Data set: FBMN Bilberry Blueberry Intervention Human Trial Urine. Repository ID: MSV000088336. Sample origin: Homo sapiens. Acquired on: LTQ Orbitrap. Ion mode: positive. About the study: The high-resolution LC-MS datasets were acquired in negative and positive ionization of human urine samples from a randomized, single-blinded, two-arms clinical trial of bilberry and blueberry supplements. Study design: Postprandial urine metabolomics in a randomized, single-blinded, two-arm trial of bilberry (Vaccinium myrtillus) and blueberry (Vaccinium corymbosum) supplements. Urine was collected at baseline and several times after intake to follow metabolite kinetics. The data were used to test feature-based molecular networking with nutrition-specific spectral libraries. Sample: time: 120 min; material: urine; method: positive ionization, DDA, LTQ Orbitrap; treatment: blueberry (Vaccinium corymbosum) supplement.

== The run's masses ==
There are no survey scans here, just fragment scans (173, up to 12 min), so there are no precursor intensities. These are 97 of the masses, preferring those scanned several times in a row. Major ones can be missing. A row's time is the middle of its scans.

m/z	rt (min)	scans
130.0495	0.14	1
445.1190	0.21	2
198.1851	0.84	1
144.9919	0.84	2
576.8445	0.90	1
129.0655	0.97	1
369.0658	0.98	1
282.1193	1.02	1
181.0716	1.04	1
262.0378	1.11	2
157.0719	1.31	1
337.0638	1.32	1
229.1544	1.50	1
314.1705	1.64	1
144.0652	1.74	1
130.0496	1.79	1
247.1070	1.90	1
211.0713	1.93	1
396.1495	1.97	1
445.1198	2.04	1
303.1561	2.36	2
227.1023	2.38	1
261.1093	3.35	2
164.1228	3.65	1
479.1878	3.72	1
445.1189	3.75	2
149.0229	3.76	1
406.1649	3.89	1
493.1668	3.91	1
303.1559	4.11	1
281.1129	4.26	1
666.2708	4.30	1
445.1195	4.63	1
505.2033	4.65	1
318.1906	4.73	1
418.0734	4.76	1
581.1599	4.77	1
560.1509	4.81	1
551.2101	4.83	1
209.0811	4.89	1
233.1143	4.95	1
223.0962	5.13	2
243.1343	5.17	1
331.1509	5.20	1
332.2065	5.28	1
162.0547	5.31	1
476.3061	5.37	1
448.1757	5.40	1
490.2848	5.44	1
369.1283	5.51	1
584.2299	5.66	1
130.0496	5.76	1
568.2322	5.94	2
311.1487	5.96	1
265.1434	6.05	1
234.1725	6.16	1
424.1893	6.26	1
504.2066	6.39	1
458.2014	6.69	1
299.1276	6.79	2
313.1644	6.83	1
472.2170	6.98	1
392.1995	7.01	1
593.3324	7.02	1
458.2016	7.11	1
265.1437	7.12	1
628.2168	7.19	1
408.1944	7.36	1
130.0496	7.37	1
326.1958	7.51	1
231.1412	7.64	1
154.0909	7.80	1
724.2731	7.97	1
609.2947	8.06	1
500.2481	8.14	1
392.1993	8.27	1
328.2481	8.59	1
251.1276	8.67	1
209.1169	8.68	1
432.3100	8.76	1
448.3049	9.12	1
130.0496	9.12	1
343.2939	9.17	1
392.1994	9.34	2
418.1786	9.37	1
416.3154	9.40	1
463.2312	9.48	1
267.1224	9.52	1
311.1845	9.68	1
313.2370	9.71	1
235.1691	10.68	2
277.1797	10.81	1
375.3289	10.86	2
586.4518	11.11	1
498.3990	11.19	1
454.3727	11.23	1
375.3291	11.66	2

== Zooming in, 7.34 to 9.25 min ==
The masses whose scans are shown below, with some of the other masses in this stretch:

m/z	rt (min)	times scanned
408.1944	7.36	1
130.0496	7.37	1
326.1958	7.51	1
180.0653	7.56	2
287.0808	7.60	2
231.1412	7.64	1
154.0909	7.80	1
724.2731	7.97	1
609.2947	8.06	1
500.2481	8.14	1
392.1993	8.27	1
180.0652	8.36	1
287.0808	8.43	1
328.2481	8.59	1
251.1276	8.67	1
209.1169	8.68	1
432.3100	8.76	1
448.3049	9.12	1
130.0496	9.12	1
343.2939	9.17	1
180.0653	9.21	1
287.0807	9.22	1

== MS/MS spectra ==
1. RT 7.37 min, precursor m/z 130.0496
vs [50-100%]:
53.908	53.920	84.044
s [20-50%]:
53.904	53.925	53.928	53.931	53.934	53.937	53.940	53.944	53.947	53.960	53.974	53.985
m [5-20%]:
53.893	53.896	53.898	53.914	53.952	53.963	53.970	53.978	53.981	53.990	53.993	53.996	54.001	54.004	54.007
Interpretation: Likely formula C5H7NO3 ([M+H]+, ion C5H8NO3+). Much of the strong signal is not assigned to this ion.

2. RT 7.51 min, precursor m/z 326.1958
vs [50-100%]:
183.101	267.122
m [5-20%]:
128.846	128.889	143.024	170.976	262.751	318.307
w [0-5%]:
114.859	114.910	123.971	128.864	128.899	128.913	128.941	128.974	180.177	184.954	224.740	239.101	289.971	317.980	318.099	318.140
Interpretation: Tentative composition C17H28NO5+.
Peak formulas, by exact mass:
  183.101 C10H15O3+
  267.122 C14H19O5+

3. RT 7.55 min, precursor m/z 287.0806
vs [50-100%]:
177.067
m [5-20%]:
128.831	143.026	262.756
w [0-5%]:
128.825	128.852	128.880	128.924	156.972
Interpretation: Tentative composition C9H21O6P2+. A better scan would help confirm this.
Peak formulas, by exact mass:
  177.067 C7H14O3P+
Chance of each structure for C9H20O6P2 [M+H]+:
  CCC1(COP(C)(=O)OC)COP(C)(=O)OC1 (0.24)
  other (0.76)

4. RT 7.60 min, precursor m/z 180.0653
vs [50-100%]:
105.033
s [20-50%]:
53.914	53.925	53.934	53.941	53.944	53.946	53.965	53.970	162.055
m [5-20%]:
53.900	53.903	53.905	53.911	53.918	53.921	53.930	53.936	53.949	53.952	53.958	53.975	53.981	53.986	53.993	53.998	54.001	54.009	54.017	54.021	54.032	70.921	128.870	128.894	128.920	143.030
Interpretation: [M+H]+ of C9H9NO3; a weak lead is Hippuric acid, O=C(O)CNC(=O)c1ccccc1 or something close to it. Much of the strong signal is not assigned to this ion.

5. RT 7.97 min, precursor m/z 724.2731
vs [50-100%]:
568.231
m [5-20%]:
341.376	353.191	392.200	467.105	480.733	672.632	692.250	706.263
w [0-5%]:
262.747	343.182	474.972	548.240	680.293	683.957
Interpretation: Formula: undetermined. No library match.

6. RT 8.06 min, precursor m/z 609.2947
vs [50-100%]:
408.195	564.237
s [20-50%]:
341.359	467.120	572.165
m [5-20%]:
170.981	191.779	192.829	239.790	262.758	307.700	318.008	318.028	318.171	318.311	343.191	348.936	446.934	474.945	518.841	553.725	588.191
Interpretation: Tentative composition C37H41N2O6+.
Peak formulas, by exact mass:
  343.191 C21H27O4+
  408.195 C28H26NO2+
  564.237 C35H34NO6+

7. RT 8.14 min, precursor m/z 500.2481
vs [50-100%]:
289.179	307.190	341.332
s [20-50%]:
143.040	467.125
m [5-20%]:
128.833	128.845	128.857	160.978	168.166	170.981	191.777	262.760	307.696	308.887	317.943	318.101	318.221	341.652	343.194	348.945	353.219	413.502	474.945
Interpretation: Likely formula C24H34O10 ([M+NH4]+, ion C24H38NO10+). A better scan would help confirm this.
Peak formulas, by exact mass:
  289.179 C18H25O3+
  307.190 C18H27O4+
  318.221 C23H28N+
  343.194 C14H31O9+
  353.219 C19H31NO5+•

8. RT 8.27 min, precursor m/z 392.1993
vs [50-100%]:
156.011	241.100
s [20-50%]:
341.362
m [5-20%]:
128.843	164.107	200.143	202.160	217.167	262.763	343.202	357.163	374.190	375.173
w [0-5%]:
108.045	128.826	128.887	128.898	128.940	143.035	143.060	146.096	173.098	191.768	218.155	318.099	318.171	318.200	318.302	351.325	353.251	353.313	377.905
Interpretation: [M+H]+ of C20H29N3O3S; a weak lead is CC(C)CN(CC(O)C(N)Cc1ccccc1)S(=O)(=O)c1ccc(N)cc1 or something close to it. Class: Benzene and substituted derivatives.
Peak formulas, by exact mass:
  108.045 C6H6NO+
  156.011 C6H6NO2S+
  164.107 C10H14NO+
  200.143 C14H18N+
  202.160 C14H20N+
  241.100 C11H17N2O2S+
  343.202 C20H27N2O3+
  357.163 C20H25N2O2S+
  375.173 C20H27N2O3S+
Chance of each structure for C20H29N3O3S [M+H]+:
  CC(C)CN(CC(O)C(N)Cc1ccccc1)S(=O)(=O)c1ccc(N)cc1 (0.40)
  other (0.60)

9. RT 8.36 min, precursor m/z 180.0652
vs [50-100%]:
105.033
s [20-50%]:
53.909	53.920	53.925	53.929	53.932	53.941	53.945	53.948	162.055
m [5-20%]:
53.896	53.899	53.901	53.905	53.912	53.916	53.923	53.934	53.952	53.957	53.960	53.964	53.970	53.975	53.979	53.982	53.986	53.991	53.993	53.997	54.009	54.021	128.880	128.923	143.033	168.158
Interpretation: [M+H]+ of C9H9NO3; a weak lead is Hippuric acid, O=C(O)CNC(=O)c1ccccc1 or something close to it. Much of the strong signal is not assigned to this ion.

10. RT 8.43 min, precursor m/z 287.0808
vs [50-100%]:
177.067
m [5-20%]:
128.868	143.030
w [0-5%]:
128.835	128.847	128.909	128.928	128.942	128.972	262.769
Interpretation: Likely formula C9H20O6P2 ([M+H]+, ion C9H21O6P2+). A better scan would help confirm this.
Peak formulas, by exact mass:
  177.067 C7H14O3P+
Chance of each structure for C9H20O6P2 [M+H]+:
  CCC1(COP(C)(=O)OC)COP(C)(=O)OC1 (0.24)
  other (0.76)

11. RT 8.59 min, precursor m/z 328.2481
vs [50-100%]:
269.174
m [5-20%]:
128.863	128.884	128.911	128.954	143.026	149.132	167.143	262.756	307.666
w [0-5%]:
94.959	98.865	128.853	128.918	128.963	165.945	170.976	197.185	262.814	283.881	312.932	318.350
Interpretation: The ion is C18H34NO4+. A better scan would help confirm this.
Peak formulas, by exact mass:
  149.132 C11H17+
  167.143 C11H19O+
  269.174 C15H25O4+

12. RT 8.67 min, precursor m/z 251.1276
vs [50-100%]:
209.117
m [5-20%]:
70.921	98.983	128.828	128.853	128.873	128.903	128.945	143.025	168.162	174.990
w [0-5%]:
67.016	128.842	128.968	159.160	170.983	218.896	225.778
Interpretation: Tentative composition C14H19O4+.
Peak formulas, by exact mass:
  209.117 C12H17O3+
Chance of each structure for C14H20O5 [M+H-H2O]+:
  CCCCCc1oc(CCC(=O)O)c(C(=O)O)c1C (0.12)
  other (0.88)

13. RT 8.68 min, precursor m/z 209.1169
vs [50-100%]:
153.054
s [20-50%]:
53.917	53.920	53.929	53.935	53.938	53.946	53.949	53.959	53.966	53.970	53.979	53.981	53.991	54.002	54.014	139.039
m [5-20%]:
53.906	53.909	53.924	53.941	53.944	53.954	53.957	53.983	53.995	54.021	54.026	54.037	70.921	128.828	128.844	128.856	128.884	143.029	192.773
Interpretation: The ion is C12H17O3+. Much of the strong signal is not assigned to this ion.

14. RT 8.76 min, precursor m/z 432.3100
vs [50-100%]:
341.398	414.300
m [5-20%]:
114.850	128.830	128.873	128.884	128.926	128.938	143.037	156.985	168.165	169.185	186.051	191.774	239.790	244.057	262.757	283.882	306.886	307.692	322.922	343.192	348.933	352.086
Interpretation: The ion is C26H42NO4+. Much of the strong signal is not assigned to this ion.

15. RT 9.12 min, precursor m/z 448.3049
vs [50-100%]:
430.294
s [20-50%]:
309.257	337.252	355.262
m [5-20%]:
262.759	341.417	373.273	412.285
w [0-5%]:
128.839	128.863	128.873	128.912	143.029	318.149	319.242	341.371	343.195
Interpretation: Likely formula C26H41NO5 ([M+H]+, ion C26H42NO5+). Class: Steroids and steroid derivatives.
Peak formulas, by exact mass:
  309.257 C23H33+
  337.252 C24H33O+
  355.262 C24H35O2+
  373.273 C24H37O3+
  412.285 C26H38NO3+
  430.294 C26H40NO4+
Chance of each structure for C26H41NO5 [M+H]+:
  CC(CCC(=O)NCC(=O)O)C1CCC2C3CCC4CC(O)CCC4(C)C3CC(=O)C12C (in silico) (0.18)
  other (0.82)

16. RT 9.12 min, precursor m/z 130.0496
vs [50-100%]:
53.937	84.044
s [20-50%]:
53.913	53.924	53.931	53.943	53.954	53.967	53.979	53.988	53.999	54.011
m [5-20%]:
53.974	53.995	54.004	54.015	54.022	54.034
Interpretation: The ion is C5H8NO3+. A better scan would help confirm this. Much of the strong signal is not assigned to this ion.

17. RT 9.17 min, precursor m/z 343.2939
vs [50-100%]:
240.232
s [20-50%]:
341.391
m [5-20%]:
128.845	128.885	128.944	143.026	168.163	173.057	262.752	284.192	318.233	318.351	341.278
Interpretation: Tentative composition C19H39N2O3+. A better scan would help confirm this.

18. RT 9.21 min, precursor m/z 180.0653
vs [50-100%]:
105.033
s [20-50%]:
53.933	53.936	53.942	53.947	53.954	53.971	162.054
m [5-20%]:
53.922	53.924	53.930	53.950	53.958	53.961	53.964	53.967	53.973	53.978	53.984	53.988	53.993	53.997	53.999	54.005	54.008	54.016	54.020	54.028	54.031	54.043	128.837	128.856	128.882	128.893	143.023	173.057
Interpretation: The ion is C9H10NO3+. A better scan would help confirm this. Much of the strong signal is not assigned to this ion.

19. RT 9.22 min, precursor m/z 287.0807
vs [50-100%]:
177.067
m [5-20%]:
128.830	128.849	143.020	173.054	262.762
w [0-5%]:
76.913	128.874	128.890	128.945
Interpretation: [M+H]+ of C9H20O6P2; best candidate, uncertain: CCC1(COP(C)(=O)OC)COP(C)(=O)OC1. A better scan would help confirm this.
Peak formulas, by exact mass:
  177.067 C7H14O3P+
Chance of each structure for C9H20O6P2 [M+H]+:
  CCC1(COP(C)(=O)OC)COP(C)(=O)OC1 (0.62)
  other (0.38)

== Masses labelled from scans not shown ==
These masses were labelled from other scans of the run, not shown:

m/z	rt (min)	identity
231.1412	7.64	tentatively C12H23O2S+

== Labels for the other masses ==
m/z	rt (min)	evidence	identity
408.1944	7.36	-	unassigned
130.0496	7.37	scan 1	probably C5H7NO3 [M+H]+ (the spectrum may be mixed)
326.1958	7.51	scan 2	tentatively C17H28NO5+
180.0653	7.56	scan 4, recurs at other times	tentatively Hippuric acid or an isomer, C9H9NO3 [M+H]+ (the spectrum may be mixed) (perhaps background, or a peak's tail)
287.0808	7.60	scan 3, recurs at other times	tentatively C9H21O6P2+ (perhaps background, or a peak's tail)
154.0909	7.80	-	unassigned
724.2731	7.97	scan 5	unassigned
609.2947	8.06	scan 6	tentatively C37H41N2O6+
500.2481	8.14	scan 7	probably C24H34O10 [M+NH4]+
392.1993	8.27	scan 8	tentatively CC(C)CN(CC(O)C(N)Cc1ccccc1)S(=O)(=O)c1ccc(N)cc1 or an isomer, C20H29N3O3S [M+H]+
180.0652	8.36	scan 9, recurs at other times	tentatively Hippuric acid or an isomer, C9H9NO3 [M+H]+ (the spectrum may be mixed) (perhaps background, or a peak's tail)
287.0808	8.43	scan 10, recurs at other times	probably C9H20O6P2 [M+H]+ (perhaps background, or a peak's tail)
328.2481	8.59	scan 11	probably C18H34NO4+
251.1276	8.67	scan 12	tentatively C14H19O4+
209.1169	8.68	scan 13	probably C12H17O3+ (the spectrum may be mixed)
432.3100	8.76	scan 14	probably C26H42NO4+ (the spectrum may be mixed)
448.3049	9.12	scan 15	probably C26H41NO5 [M+H]+
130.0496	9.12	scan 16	probably C5H8NO3+ (the spectrum may be mixed)
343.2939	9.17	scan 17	tentatively C19H39N2O3+
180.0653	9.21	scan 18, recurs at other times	probably C9H10NO3+ (the spectrum may be mixed) (perhaps background, or a peak's tail)
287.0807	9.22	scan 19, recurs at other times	tentatively CCC1(COP(C)(=O)OC)COP(C)(=O)OC1, C9H20O6P2 [M+H]+, usually a lab contaminant (perhaps background, or a peak's tail)